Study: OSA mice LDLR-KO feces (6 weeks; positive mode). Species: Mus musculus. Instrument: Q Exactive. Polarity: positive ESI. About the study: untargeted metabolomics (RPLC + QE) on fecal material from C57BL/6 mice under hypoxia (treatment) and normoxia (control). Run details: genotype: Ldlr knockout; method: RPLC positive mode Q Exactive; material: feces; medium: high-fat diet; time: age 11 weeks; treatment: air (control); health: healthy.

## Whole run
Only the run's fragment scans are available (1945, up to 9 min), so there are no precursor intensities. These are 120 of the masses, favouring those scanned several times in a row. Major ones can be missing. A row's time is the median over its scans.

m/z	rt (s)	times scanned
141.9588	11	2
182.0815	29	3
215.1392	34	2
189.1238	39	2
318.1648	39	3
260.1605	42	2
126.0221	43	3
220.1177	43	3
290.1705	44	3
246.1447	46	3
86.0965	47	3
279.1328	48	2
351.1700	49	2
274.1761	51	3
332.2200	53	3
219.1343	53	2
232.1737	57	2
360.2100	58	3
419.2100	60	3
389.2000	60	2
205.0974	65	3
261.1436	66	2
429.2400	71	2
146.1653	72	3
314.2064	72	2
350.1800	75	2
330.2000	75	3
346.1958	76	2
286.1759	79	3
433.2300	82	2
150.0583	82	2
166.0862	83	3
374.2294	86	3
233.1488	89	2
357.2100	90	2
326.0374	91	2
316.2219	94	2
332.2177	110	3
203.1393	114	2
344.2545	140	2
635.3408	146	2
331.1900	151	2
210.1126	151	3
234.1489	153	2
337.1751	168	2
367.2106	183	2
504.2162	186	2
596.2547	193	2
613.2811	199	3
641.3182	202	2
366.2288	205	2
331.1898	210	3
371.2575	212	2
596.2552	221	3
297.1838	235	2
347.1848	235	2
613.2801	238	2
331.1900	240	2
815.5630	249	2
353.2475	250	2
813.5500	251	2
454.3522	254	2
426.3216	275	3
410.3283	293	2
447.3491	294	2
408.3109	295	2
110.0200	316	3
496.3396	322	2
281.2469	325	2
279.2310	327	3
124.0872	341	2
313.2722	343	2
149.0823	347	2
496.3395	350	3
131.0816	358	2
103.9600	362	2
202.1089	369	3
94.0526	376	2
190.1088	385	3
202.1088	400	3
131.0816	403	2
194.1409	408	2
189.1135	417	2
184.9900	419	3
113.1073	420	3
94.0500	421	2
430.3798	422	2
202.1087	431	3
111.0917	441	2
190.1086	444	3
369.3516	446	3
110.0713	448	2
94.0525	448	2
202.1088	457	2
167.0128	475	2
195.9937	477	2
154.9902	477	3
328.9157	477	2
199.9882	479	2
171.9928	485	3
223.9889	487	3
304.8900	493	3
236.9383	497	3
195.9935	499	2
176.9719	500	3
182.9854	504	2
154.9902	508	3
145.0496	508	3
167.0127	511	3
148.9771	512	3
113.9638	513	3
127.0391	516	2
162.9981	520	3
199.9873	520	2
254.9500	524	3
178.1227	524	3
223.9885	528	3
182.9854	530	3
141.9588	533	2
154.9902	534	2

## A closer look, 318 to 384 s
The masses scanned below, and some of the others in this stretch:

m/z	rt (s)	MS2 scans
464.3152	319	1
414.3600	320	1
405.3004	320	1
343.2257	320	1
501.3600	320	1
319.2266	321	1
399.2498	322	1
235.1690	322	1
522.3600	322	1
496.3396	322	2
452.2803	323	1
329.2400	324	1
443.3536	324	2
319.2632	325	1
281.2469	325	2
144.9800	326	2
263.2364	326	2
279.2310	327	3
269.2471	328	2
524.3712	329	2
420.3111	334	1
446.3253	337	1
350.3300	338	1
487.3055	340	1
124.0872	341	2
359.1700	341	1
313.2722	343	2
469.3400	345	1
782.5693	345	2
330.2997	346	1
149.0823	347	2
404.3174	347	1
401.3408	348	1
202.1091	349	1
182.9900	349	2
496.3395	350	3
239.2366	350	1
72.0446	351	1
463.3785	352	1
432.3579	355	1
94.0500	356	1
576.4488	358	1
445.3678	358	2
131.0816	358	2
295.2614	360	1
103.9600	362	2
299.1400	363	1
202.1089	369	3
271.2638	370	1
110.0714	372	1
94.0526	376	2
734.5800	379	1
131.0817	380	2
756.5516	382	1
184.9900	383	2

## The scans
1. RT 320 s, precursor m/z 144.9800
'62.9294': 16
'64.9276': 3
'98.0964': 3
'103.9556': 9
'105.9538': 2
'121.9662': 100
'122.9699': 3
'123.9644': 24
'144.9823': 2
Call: Likely inorganic or metal-containing ion. Estimated probability 0.80.

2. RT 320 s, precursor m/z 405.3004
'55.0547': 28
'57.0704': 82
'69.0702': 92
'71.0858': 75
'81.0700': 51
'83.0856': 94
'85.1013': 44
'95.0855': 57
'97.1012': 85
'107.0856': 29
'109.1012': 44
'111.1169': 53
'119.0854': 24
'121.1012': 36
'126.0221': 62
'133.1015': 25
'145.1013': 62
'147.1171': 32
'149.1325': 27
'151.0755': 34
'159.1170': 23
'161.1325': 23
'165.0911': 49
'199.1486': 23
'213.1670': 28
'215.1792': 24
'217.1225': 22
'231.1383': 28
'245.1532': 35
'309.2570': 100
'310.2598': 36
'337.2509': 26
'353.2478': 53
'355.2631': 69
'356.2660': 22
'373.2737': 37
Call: Tentative composition C25H41O4+. Estimated probability 0.86.
Annotated peaks:
- 373.2737 C24H37O3+ (CH4O lost)
- 355.2631 C24H35O2+
- 353.2478 C24H33O2+
- 337.2509 C24H33O+
- 309.2570 C23H33+
- 245.1532 C16H21O2+ (C9H20O2 lost)
- 231.1383 C15H19O2+ (C10H22O2 lost)
- 217.1225 C14H17O2+ (C11H24O2 lost)
- 215.1792 C16H23+ (C9H18O4 lost)
- 199.1486 C15H19+
- 165.0911 C10H13O2+
- 161.1325 C12H17+
- 159.1170 C12H15+
- 151.0755 C9H11O2+
- 149.1325 C11H17+
- 147.1171 C11H15+
- 145.1013 C11H13+
- 133.1015 C10H13+
- 121.1012 C9H13+
- 119.0854 C9H11+
- 111.1169 C8H15+
- 109.1012 C8H13+
- 107.0856 C8H11+
- 97.1012 C7H13+
- 95.0855 C7H11+
- 85.1013 C6H13+
- 83.0856 C6H11+
- 81.0700 C6H9+
- 71.0858 C5H11+
- 69.0702 C5H9+
- 57.0704 C4H9+
- 55.0547 C4H7+

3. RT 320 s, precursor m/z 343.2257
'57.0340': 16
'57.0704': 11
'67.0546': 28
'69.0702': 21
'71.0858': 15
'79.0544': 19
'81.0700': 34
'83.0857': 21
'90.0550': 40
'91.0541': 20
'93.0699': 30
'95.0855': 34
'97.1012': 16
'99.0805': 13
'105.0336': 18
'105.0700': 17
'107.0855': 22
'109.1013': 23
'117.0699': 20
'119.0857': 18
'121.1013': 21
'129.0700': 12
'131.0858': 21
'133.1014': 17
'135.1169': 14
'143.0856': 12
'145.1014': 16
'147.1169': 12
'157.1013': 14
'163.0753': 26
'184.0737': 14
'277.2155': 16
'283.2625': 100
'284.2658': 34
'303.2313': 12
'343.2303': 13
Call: Tentative composition C22H31O3+. Estimated probability 0.84.
Annotated peaks:
- 343.2303 precursor
- 277.2155 C18H29O2+ (C4H2O lost)
- 163.0753 C10H11O2+ (C12H20O lost)
- 157.1013 C12H13+ (C10H18O3 lost)
- 147.1169 C11H15+ (C11H16O3 lost)
- 145.1014 C11H13+ (C11H18O3 lost)
- 143.0856 C11H11+
- 135.1169 C10H15+
- 133.1014 C10H13+
- 131.0858 C10H11+
- 129.0700 C10H9+
- 121.1013 C9H13+
- 119.0857 C9H11+
- 117.0699 C9H9+
- 109.1013 C8H13+
- 107.0855 C8H11+
- 105.0700 C8H9+
- 105.0336 C7H5O+
- 99.0805 C6H11O+
- 97.1012 C7H13+
- 95.0855 C7H11+
- 93.0699 C7H9+
- 91.0541 C7H7+
- 83.0857 C6H11+
- 81.0700 C6H9+
- 79.0544 C6H7+
- 71.0858 C5H11+
- 69.0702 C5H9+
- 67.0546 C5H7+
- 57.0704 C4H9+
- 57.0340 C3H5O+

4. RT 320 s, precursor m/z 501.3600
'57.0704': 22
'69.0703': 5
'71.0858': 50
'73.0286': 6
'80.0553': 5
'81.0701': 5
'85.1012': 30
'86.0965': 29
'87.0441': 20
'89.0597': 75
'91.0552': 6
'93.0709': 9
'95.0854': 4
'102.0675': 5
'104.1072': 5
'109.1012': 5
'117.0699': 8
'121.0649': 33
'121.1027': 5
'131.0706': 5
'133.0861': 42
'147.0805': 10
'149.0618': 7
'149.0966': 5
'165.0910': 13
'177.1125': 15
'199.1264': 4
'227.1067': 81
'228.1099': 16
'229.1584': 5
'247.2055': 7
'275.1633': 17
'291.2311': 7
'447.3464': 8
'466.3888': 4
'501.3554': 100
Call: Low-mass fragments fit 117.0699 C9H9+, 109.1012 C8H13+, 104.1072 C5H14NO+, 95.0854 C7H11+, 93.0709 C7H9+, 91.0552 C7H7+, 89.0597 C4H9O2+, 87.0441 C4H7O2+, 86.0965 C5H12N+, 85.1012 C6H13+, 81.0701 C6H9+, 73.0286 C3H5O2+, 71.0858 C5H11+, 69.0703 C5H9+, 57.0704 C4H9+.

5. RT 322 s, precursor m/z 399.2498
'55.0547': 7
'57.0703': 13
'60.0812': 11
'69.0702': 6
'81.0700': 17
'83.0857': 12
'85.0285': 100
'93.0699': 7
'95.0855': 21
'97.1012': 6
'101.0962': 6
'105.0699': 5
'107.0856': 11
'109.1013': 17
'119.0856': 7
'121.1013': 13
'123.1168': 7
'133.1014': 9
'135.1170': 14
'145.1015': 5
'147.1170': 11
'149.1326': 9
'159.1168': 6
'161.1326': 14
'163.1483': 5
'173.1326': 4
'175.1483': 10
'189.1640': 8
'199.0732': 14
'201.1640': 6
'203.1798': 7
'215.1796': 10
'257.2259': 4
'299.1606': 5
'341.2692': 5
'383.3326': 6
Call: Likely Tri(butoxyethyl)phosphate, CCCCOCCOP(=O)(OCCOCCCC)OCCOCCCC (C18H39O7P, [M+H]+). Estimated probability 0.83.
Chance of each structure for C18H39O7P [M+H]+:
- Tri(butoxyethyl)phosphate, CCCCOCCOP(=O)(OCCOCCCC)OCCOCCCC, p=0.83
- other, p=0.17
Annotated peaks:
- 299.1606 C12H28O6P+ (piece *OP(=O)(OCCOCCCC)OCCOCCCC)
- 215.1796 C16H23+
- 203.1798 C15H23+
- 201.1640 C15H21+
- 199.0732 C6H16O5P+
- 189.1640 C14H21+
- 175.1483 C13H19+
- 173.1326 C13H17+
- 163.1483 C12H19+
- 161.1326 C12H17+
- 159.1168 C12H15+
- 149.1326 C11H17+
- 147.1170 C11H15+
- 145.1015 C11H13+
- 135.1170 C10H15+
- 133.1014 C10H13+
- 123.1168 C9H15+
- 121.1013 C9H13+
- 119.0856 C9H11+
- 109.1013 C8H13+
- 107.0856 C8H11+
- 105.0699 C8H9+
- 101.0962 C6H13O+ (piece *CCOCCCC)
- 97.1012 C7H13+
- 95.0855 C7H11+
- 93.0699 C7H9+
- 85.0285 C4H5O2+
- 83.0857 C6H11+
- 81.0700 C6H9+
- 69.0702 C5H9+
- 57.0703 C4H9+ (piece *CCCC)
- 55.0547 C4H7+

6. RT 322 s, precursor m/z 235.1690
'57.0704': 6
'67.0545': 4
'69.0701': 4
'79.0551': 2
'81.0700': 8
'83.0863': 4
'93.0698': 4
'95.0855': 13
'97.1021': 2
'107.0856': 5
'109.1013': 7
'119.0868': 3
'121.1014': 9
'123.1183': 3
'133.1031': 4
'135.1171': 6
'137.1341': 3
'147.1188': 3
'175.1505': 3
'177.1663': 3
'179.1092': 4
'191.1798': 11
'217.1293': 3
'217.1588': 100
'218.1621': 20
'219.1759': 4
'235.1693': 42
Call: Tentatively Valerenic acid, CC(=CC1CCC(C)C2CCC(C)=C12)C(=O)O or a related isomer (C15H22O2, [M+H]+). Estimated probability 0.55.
Chance of each structure for C15H22O2 [M+H]+:
- Valerenic acid, CC(=CC1CCC(C)C2CCC(C)=C12)C(=O)O, p=0.42
- other, p=0.58
Annotated peaks:
- 235.1693 precursor
- 217.1588 C15H21O+ (H2O lost)
- 191.1798 C14H23+ (CO2 lost)
- 135.1171 C10H15+ (C5H8O2 lost)
- 121.1014 C9H13+ (C6H10O2 lost)
- 109.1013 C8H13+ (C7H10O2 lost)
- 107.0856 C8H11+ (C7H12O2 lost)
- 95.0855 C7H11+ (C8H12O2 lost)
- 93.0698 C7H9+ (C8H14O2 lost)
- 81.0700 C6H9+ (C9H14O2 lost)
- 69.0701 C5H9+ (C10H14O2 lost)
- 67.0545 C5H7+ (C10H16O2 lost)
- 57.0704 C4H9+ (C11H14O2 lost)

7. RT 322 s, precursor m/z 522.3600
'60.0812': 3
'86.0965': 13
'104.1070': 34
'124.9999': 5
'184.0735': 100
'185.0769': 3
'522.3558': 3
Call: Low-mass fragments fit 104.1070 C5H14NO+, 86.0965 C5H12N+.

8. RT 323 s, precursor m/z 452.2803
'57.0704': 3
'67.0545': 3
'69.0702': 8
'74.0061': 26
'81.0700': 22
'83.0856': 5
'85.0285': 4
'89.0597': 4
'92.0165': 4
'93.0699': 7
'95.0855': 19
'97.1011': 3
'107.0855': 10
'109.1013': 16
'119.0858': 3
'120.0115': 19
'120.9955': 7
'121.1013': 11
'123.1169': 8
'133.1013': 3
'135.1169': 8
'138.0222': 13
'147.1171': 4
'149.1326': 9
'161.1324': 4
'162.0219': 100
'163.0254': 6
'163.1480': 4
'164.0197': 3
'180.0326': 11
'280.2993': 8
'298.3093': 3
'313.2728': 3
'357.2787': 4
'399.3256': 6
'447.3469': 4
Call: Tentatively CC(=O)NC(CS(=O)CC=C(C)CCC=C(C)CCC=C(C)CCC=C(C)C)C(=O)O (C25H41NO4S, [M+H]+). Estimated probability 0.52.
Chance of each structure for C25H41NO4S [M+H]+:
- CC(=O)NC(CS(=O)CC=C(C)CCC=C(C)CCC=C(C)CCC=C(C)C)C(=O)O, p=0.52
- other, p=0.48
Annotated peaks:
- 357.2787 C24H37O2+ (CH5NO2S lost)
- 280.2993 C19H38N+ (C6H4O4S lost)
- 180.0326 C5H10NO4S+
- 163.1480 C12H19+
- 162.0219 C5H8NO3S+
- 149.1326 C11H17+
- 138.0222 C3H8NO3S+
- 135.1169 C10H15+
- 123.1169 C9H15+
- 121.1013 C9H13+
- 120.9955 C3H5O3S+
- 120.0115 C3H6NO2S+
- 109.1013 C8H13+
- 107.0855 C8H11+
- 95.0855 C7H11+
- 93.0699 C7H9+
- 85.0285 C4H5O2+
- 83.0856 C6H11+
- 81.0700 C6H9+
- 74.0061 C2H4NS+
- 69.0702 C5H9+

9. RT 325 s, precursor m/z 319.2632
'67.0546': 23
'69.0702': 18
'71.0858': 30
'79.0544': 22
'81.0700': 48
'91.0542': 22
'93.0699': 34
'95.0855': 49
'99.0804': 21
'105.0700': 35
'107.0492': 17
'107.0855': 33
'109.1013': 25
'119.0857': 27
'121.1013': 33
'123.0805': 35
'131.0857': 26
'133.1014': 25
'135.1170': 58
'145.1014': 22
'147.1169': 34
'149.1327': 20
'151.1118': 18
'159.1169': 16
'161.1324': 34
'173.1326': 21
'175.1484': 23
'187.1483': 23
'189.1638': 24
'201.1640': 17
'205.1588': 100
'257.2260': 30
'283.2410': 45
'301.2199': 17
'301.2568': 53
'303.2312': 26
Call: C21H35O2+; most likely C21H34O2 as [M+H]+. No structure assigned. Estimated probability 0.76.
Chance of each structure for C21H34O2 [M+H]+:
- 3alpha-hydroxy-5alpha-pregnan-20-one, CC(=O)C1CCC2C3CCC4CC(O)CCC4(C)C3CCC12C, p=0.23
- CC12CCC3C(CCC4CC(O)CCC43C)C1CCC2C=CO (in silico), p=0.05
- other, p=0.72
Annotated peaks:
- 303.2312 C20H31O2+ (CH4 lost)
- 283.2410 C21H31+ (2 H2O lost)
- 257.2260 C19H29+ (C2H6O2 lost)
- 205.1588 C14H21O+ (C7H14O lost)
- 201.1640 C15H21+ (C6H14O2 lost)
- 189.1638 C14H21+ (C7H14O2 lost)
- 187.1483 C14H19+ (C7H16O2 lost)
- 175.1484 C13H19+ (C8H16O2 lost)
- 173.1326 C13H17+ (C8H18O2 lost)
- 161.1324 C12H17+ (C9H18O2 lost)
- 159.1169 C12H15+ (C9H20O2 lost)
- 151.1118 C10H15O+ (C11H20O lost)
- 149.1327 C11H17+ (C10H18O2 lost)
- 147.1169 C11H15+ (C10H20O2 lost)
- 145.1014 C11H13+ (C10H22O2 lost)
- 135.1170 C10H15+ (C11H20O2 lost)
- 133.1014 C10H13+ (C11H22O2 lost)
- 131.0857 C10H11+ (C11H24O2 lost)
- 123.0805 C8H11O+ (C13H24O lost)
- 121.1013 C9H13+ (C12H22O2 lost)
- 119.0857 C9H11+
- 109.1013 C8H13+
- 107.0855 C8H11+
- 107.0492 C7H7O+
- 105.0700 C8H9+
- 99.0804 C6H11O+
- 95.0855 C7H11+
- 93.0699 C7H9+
- 91.0542 C7H7+
- 81.0700 C6H9+
- 79.0544 C6H7+
- 71.0858 C5H11+
- 69.0702 C5H9+
- 67.0546 C5H7+

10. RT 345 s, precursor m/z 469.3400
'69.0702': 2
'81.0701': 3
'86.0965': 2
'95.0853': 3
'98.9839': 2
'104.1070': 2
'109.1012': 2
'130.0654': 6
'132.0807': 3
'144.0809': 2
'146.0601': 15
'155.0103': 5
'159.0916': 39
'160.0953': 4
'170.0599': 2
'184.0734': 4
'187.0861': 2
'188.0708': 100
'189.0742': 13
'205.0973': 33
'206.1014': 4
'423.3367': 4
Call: C29H45N2O3+; most likely C29H44N2O3 as [M+H]+. No structure assigned. Estimated probability 0.97. Likely class: Carboxylic acids and derivatives.
Annotated peaks:
- 205.0973 C11H13N2O2+
- 188.0708 C11H10NO2+
- 159.0916 C10H11N2+
- 146.0601 C9H8NO+
- 130.0654 C9H8N+

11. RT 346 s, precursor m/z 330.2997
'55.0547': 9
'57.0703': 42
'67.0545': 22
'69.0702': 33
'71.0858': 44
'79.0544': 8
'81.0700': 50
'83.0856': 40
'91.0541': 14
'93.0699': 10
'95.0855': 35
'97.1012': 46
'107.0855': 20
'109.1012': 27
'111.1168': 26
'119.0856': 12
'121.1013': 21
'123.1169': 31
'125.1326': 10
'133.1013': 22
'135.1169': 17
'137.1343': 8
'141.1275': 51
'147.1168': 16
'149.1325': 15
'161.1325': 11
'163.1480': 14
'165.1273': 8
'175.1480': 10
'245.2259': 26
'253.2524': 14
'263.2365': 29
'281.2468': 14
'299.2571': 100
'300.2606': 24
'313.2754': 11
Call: C19H40NO3+; most likely C19H36O3 as [M+NH4]+. No structure assigned. Estimated probability 0.88.
Annotated peaks:
- 313.2754 C19H37O3+ (NH3 lost)
- 299.2571 C18H35O3+ (CH5N lost)
- 281.2468 C18H33O2+
- 263.2365 C18H31O+
- 253.2524 C17H33O+ (C2H7NO2 lost)
- 245.2259 C18H29+
- 175.1480 C13H19+
- 165.1273 C11H17O+
- 163.1480 C12H19+
- 161.1325 C12H17+
- 149.1325 C11H17+
- 147.1168 C11H15+
- 141.1275 C9H17O+ (C10H23NO2 lost)
- 135.1169 C10H15+
- 133.1013 C10H13+
- 125.1326 C9H17+
- 123.1169 C9H15+
- 121.1013 C9H13+
- 119.0856 C9H11+
- 111.1168 C8H15+
- 109.1012 C8H13+
- 107.0855 C8H11+
- 97.1012 C7H13+
- 95.0855 C7H11+
- 93.0699 C7H9+
- 91.0541 C7H7+
- 83.0856 C6H11+
- 81.0700 C6H9+
- 79.0544 C6H7+
- 71.0858 C5H11+
- 69.0702 C5H9+
- 67.0545 C5H7+
- 57.0703 C4H9+
- 55.0547 C4H7+

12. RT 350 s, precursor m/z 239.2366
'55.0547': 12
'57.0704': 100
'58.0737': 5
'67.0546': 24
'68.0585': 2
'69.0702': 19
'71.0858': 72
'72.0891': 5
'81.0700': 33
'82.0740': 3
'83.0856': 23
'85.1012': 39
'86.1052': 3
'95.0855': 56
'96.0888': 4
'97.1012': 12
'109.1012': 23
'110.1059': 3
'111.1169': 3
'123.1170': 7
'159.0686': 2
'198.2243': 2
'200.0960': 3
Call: Composition C16H31O+; not identified further. Estimated probability 1.00. Likely class: Fatty Acyls.
Annotated peaks:
- 123.1170 C9H15+ (C7H16O lost)
- 109.1012 C8H13+ (C8H18O lost)
- 97.1012 C7H13+ (C9H18O lost)
- 95.0855 C7H11+ (C9H20O lost)
- 85.1012 C6H13+ (C10H18O lost)
- 83.0856 C6H11+ (C10H20O lost)
- 81.0700 C6H9+ (C10H22O lost)
- 71.0858 C5H11+ (C11H20O lost)
- 69.0702 C5H9+ (C11H22O lost)
- 67.0546 C5H7+ (C11H24O lost)
- 57.0704 C4H9+ (C12H22O lost)
- 55.0547 C4H7+ (C12H24O lost)

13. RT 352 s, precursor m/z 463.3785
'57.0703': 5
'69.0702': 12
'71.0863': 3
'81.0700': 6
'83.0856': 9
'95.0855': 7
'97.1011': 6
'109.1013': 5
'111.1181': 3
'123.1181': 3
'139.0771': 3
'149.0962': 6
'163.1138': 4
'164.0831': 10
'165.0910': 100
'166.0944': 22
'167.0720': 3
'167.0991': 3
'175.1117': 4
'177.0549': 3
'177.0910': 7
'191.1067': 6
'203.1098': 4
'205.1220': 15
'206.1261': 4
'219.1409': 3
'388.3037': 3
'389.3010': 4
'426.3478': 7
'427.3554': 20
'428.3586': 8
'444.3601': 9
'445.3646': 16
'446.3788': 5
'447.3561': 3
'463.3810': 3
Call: Composition C29H51O4+; not identified further. Estimated probability 0.97. Likely class: Prenol lipids.
Annotated peaks:
- 463.3810 precursor
- 445.3646 C29H49O3+ (H2O lost)
- 427.3554 C29H47O2+ (2 H2O lost)
- 205.1220 C13H17O2+
- 191.1067 C12H15O2+
- 177.0910 C11H13O2+
- 165.0910 C10H13O2+
- 164.0831 C10H12O2+•
- 149.0962 C10H13O+
- 109.1013 C8H13+
- 97.1011 C7H13+
- 95.0855 C7H11+
- 83.0856 C6H11+
- 81.0700 C6H9+
- 69.0702 C5H9+
- 57.0703 C4H9+

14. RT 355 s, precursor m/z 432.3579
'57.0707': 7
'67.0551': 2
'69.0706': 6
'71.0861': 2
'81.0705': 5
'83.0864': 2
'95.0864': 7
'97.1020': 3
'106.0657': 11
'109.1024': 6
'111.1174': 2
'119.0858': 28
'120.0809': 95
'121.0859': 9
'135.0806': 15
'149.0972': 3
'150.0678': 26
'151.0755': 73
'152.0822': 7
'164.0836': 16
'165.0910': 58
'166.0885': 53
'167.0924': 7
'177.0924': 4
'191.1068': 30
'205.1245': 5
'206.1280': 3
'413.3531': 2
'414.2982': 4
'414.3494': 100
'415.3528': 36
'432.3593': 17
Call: C26H46N3O2+ fits the precursor's mass; [M+H]+ of C26H45N3O2. Structure not assigned.
Annotated peaks:
- 432.3593 precursor
- 414.3494 C26H44N3O+ (H2O lost)
- 191.1068 C12H15O2+
- 177.0924 C11H13O2+
- 165.0910 C10H13O2+
- 164.0836 C10H12O2+•
- 152.0822 C7H10N3O+
- 151.0755 C9H11O2+
- 150.0678 C9H10O2+•
- 135.0806 C9H11O+
- 120.0809 C8H10N+
- 119.0858 C9H11+
- 109.1024 C8H13+
- 106.0657 C7H8N+
- 95.0864 C7H11+
- 81.0705 C6H9+
- 69.0706 C5H9+
- 57.0707 C4H9+

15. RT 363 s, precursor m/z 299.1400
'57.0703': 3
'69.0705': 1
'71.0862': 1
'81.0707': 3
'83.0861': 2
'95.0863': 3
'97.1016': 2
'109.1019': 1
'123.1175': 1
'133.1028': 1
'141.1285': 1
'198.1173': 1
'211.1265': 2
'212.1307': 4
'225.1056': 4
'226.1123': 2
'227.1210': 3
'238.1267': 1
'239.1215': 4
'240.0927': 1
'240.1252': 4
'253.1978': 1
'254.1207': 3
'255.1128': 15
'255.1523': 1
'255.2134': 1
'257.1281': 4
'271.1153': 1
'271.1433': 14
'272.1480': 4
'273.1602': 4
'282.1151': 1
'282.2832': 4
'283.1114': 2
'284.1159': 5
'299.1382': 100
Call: Tentative composition C17H19N2O3+. Estimated probability 0.52.
Annotated peaks:
- 299.1382 precursor
- 284.1159 C16H16N2O3+•
- 271.1433 C16H19N2O2+ (CO lost)
- 257.1281 C15H17N2O2+ (C2H2O lost)
- 255.1128 C15H15N2O2+ (C2H4O lost)
- 240.1252 C15H16N2O+•
- 212.1307 C14H16N2+•
- 123.1175 C9H15+ (C8H4N2O3 lost)
- 109.1019 C8H13+ (C9H6N2O3 lost)
- 97.1016 C7H13+
- 95.0863 C7H11+
- 83.0861 C6H11+
- 81.0707 C6H9+
- 71.0862 C5H11+
- 69.0705 C5H9+
- 57.0703 C4H9+

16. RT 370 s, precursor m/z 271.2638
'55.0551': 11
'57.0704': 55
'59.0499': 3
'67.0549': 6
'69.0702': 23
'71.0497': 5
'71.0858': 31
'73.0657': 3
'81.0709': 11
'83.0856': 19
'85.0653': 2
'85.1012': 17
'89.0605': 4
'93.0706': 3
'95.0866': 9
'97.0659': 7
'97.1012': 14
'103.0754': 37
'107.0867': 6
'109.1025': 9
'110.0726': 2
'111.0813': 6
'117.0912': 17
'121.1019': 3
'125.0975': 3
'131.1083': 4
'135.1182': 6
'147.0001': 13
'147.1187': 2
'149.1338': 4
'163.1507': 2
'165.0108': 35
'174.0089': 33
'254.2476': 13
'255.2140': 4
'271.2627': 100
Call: C17H35O2+; most likely C17H34O2 as [M+H]+. No structure assigned. Estimated probability 0.98. Likely class: Fatty Acyls.
Annotated peaks:
- 271.2627 precursor
- 149.1338 C11H17+
- 121.1019 C9H13+
- 117.0912 C6H13O2+ (C11H22 lost)
- 111.0813 C7H11O+
- 109.1025 C8H13+
- 107.0867 C8H11+
- 103.0754 C5H11O2+ (C12H24 lost)
- 97.1012 C7H13+ (C10H22O2 lost)
- 97.0659 C6H9O+
- 95.0866 C7H11+
- 93.0706 C7H9+
- 85.1012 C6H13+ (C11H22O2 lost)
- 83.0856 C6H11+ (C11H24O2 lost)
- 81.0709 C6H9+
- 73.0657 C4H9O+ (C13H26O lost)
- 71.0858 C5H11+
- 71.0497 C4H7O+
- 69.0702 C5H9+
- 67.0549 C5H7+
- 59.0499 C3H7O+
- 57.0704 C4H9+
- 55.0551 C4H7+

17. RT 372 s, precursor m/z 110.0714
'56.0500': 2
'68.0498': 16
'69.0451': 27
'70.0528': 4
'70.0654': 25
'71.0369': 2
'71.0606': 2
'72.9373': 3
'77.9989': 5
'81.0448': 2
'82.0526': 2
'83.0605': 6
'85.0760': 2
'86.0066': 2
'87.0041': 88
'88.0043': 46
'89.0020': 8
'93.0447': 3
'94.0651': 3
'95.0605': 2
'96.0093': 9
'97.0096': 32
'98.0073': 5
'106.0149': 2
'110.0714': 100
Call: Composition C5H8N3+; not identified further. This scan alone may not settle the call.

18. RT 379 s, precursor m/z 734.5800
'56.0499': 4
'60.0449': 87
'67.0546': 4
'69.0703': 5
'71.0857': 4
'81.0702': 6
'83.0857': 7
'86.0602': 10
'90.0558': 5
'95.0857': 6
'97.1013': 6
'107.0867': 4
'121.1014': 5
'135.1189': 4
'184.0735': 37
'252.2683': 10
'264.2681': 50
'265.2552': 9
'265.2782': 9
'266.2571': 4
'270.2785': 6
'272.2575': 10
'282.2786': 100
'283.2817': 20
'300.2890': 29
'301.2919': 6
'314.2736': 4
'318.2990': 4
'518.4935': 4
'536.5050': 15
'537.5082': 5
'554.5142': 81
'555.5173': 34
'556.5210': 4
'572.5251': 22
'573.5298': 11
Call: Mass differences fit C6H10O5 to 572.5251, C6H12O6 to 554.5142. Low-mass fragments fit 97.1013 C7H13+, 95.0857 C7H11+, 90.0558 C3H8NO2+, 86.0602 C4H8NO+, 83.0857 C6H11+, 81.0702 C6H9+, 69.0703 C5H9+, 60.0449 C2H6NO+. Formula candidates: C40H80NO10+ 0.44. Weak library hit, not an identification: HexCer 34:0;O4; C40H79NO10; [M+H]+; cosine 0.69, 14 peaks. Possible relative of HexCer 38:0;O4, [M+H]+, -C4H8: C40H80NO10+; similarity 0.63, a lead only.

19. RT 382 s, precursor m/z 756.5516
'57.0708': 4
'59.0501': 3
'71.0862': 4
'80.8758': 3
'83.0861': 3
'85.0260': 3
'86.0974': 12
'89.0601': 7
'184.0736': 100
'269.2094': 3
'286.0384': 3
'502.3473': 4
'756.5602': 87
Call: Level 3: PC 34:3 | C42H78NO8P | [M+H]+.
Annotated peaks:
- 756.5602 precursor
- 184.0736 C5H15NO4P+
- 86.0974 C5H12N+
- 57.0708 C4H9+

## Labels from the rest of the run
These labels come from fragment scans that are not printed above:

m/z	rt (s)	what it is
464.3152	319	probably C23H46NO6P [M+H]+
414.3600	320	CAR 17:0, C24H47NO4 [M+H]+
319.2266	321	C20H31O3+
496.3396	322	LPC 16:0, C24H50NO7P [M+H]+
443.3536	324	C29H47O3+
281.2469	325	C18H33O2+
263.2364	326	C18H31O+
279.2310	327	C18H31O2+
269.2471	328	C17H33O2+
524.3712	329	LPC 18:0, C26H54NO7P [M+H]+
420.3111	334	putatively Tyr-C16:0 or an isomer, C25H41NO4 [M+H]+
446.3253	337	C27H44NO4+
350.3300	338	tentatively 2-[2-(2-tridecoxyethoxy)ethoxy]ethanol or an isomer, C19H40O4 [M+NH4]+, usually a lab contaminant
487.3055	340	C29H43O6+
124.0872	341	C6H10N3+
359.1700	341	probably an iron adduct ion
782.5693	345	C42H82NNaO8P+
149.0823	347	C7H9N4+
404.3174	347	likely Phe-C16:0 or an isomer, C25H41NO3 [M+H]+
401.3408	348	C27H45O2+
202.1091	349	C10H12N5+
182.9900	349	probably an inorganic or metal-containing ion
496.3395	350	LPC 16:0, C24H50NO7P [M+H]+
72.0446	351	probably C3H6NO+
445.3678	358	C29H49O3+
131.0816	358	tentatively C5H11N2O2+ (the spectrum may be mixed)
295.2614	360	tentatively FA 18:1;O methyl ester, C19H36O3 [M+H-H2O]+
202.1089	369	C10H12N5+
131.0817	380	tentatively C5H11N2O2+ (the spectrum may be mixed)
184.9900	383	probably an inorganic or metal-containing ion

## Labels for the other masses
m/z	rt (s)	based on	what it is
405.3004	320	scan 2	tentatively C25H41O4+
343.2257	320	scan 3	tentatively C22H31O3+
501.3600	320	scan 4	unassigned
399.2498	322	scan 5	likely Tri(butoxyethyl)phosphate, C18H39O7P [M+H]+, usually a lab contaminant
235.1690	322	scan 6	tentatively Valerenic acid or an isomer, C15H22O2 [M+H]+
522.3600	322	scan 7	unassigned
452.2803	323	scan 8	tentatively CC(=O)NC(CS(=O)CC=C(C)CCC=C(C)CCC=C(C)CCC=C(C)C)C(=O)O, C25H41NO4S [M+H]+
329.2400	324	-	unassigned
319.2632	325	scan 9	probably C21H34O2 [M+H]+
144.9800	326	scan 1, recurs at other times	probably an inorganic or metal-containing ion (perhaps background, or a peak's tail)
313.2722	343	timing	probably [M+H]+ of the molecule that gives 330.2997 (C19H36O3)
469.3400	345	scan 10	probably C29H44N2O3 [M+H]+
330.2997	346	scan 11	probably C19H36O3 [M+NH4]+
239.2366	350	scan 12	C16H31O+
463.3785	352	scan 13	C29H51O4+
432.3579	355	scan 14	probably C26H45N3O2 [M+H]+
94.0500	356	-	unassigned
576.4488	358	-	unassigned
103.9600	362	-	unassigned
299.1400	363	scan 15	tentatively C17H19N2O3+
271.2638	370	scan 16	probably C17H34O2 [M+H]+
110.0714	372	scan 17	probably C5H8N3+
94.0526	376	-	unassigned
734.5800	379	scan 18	unassigned
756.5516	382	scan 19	PC 34:3, C42H78NO8P [M+H]+

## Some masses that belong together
- At 346 s, 2 masses probably come from one molecule, C19H36O3: 330.2997 [M+NH4]+ and 313.2722 [M+H]+.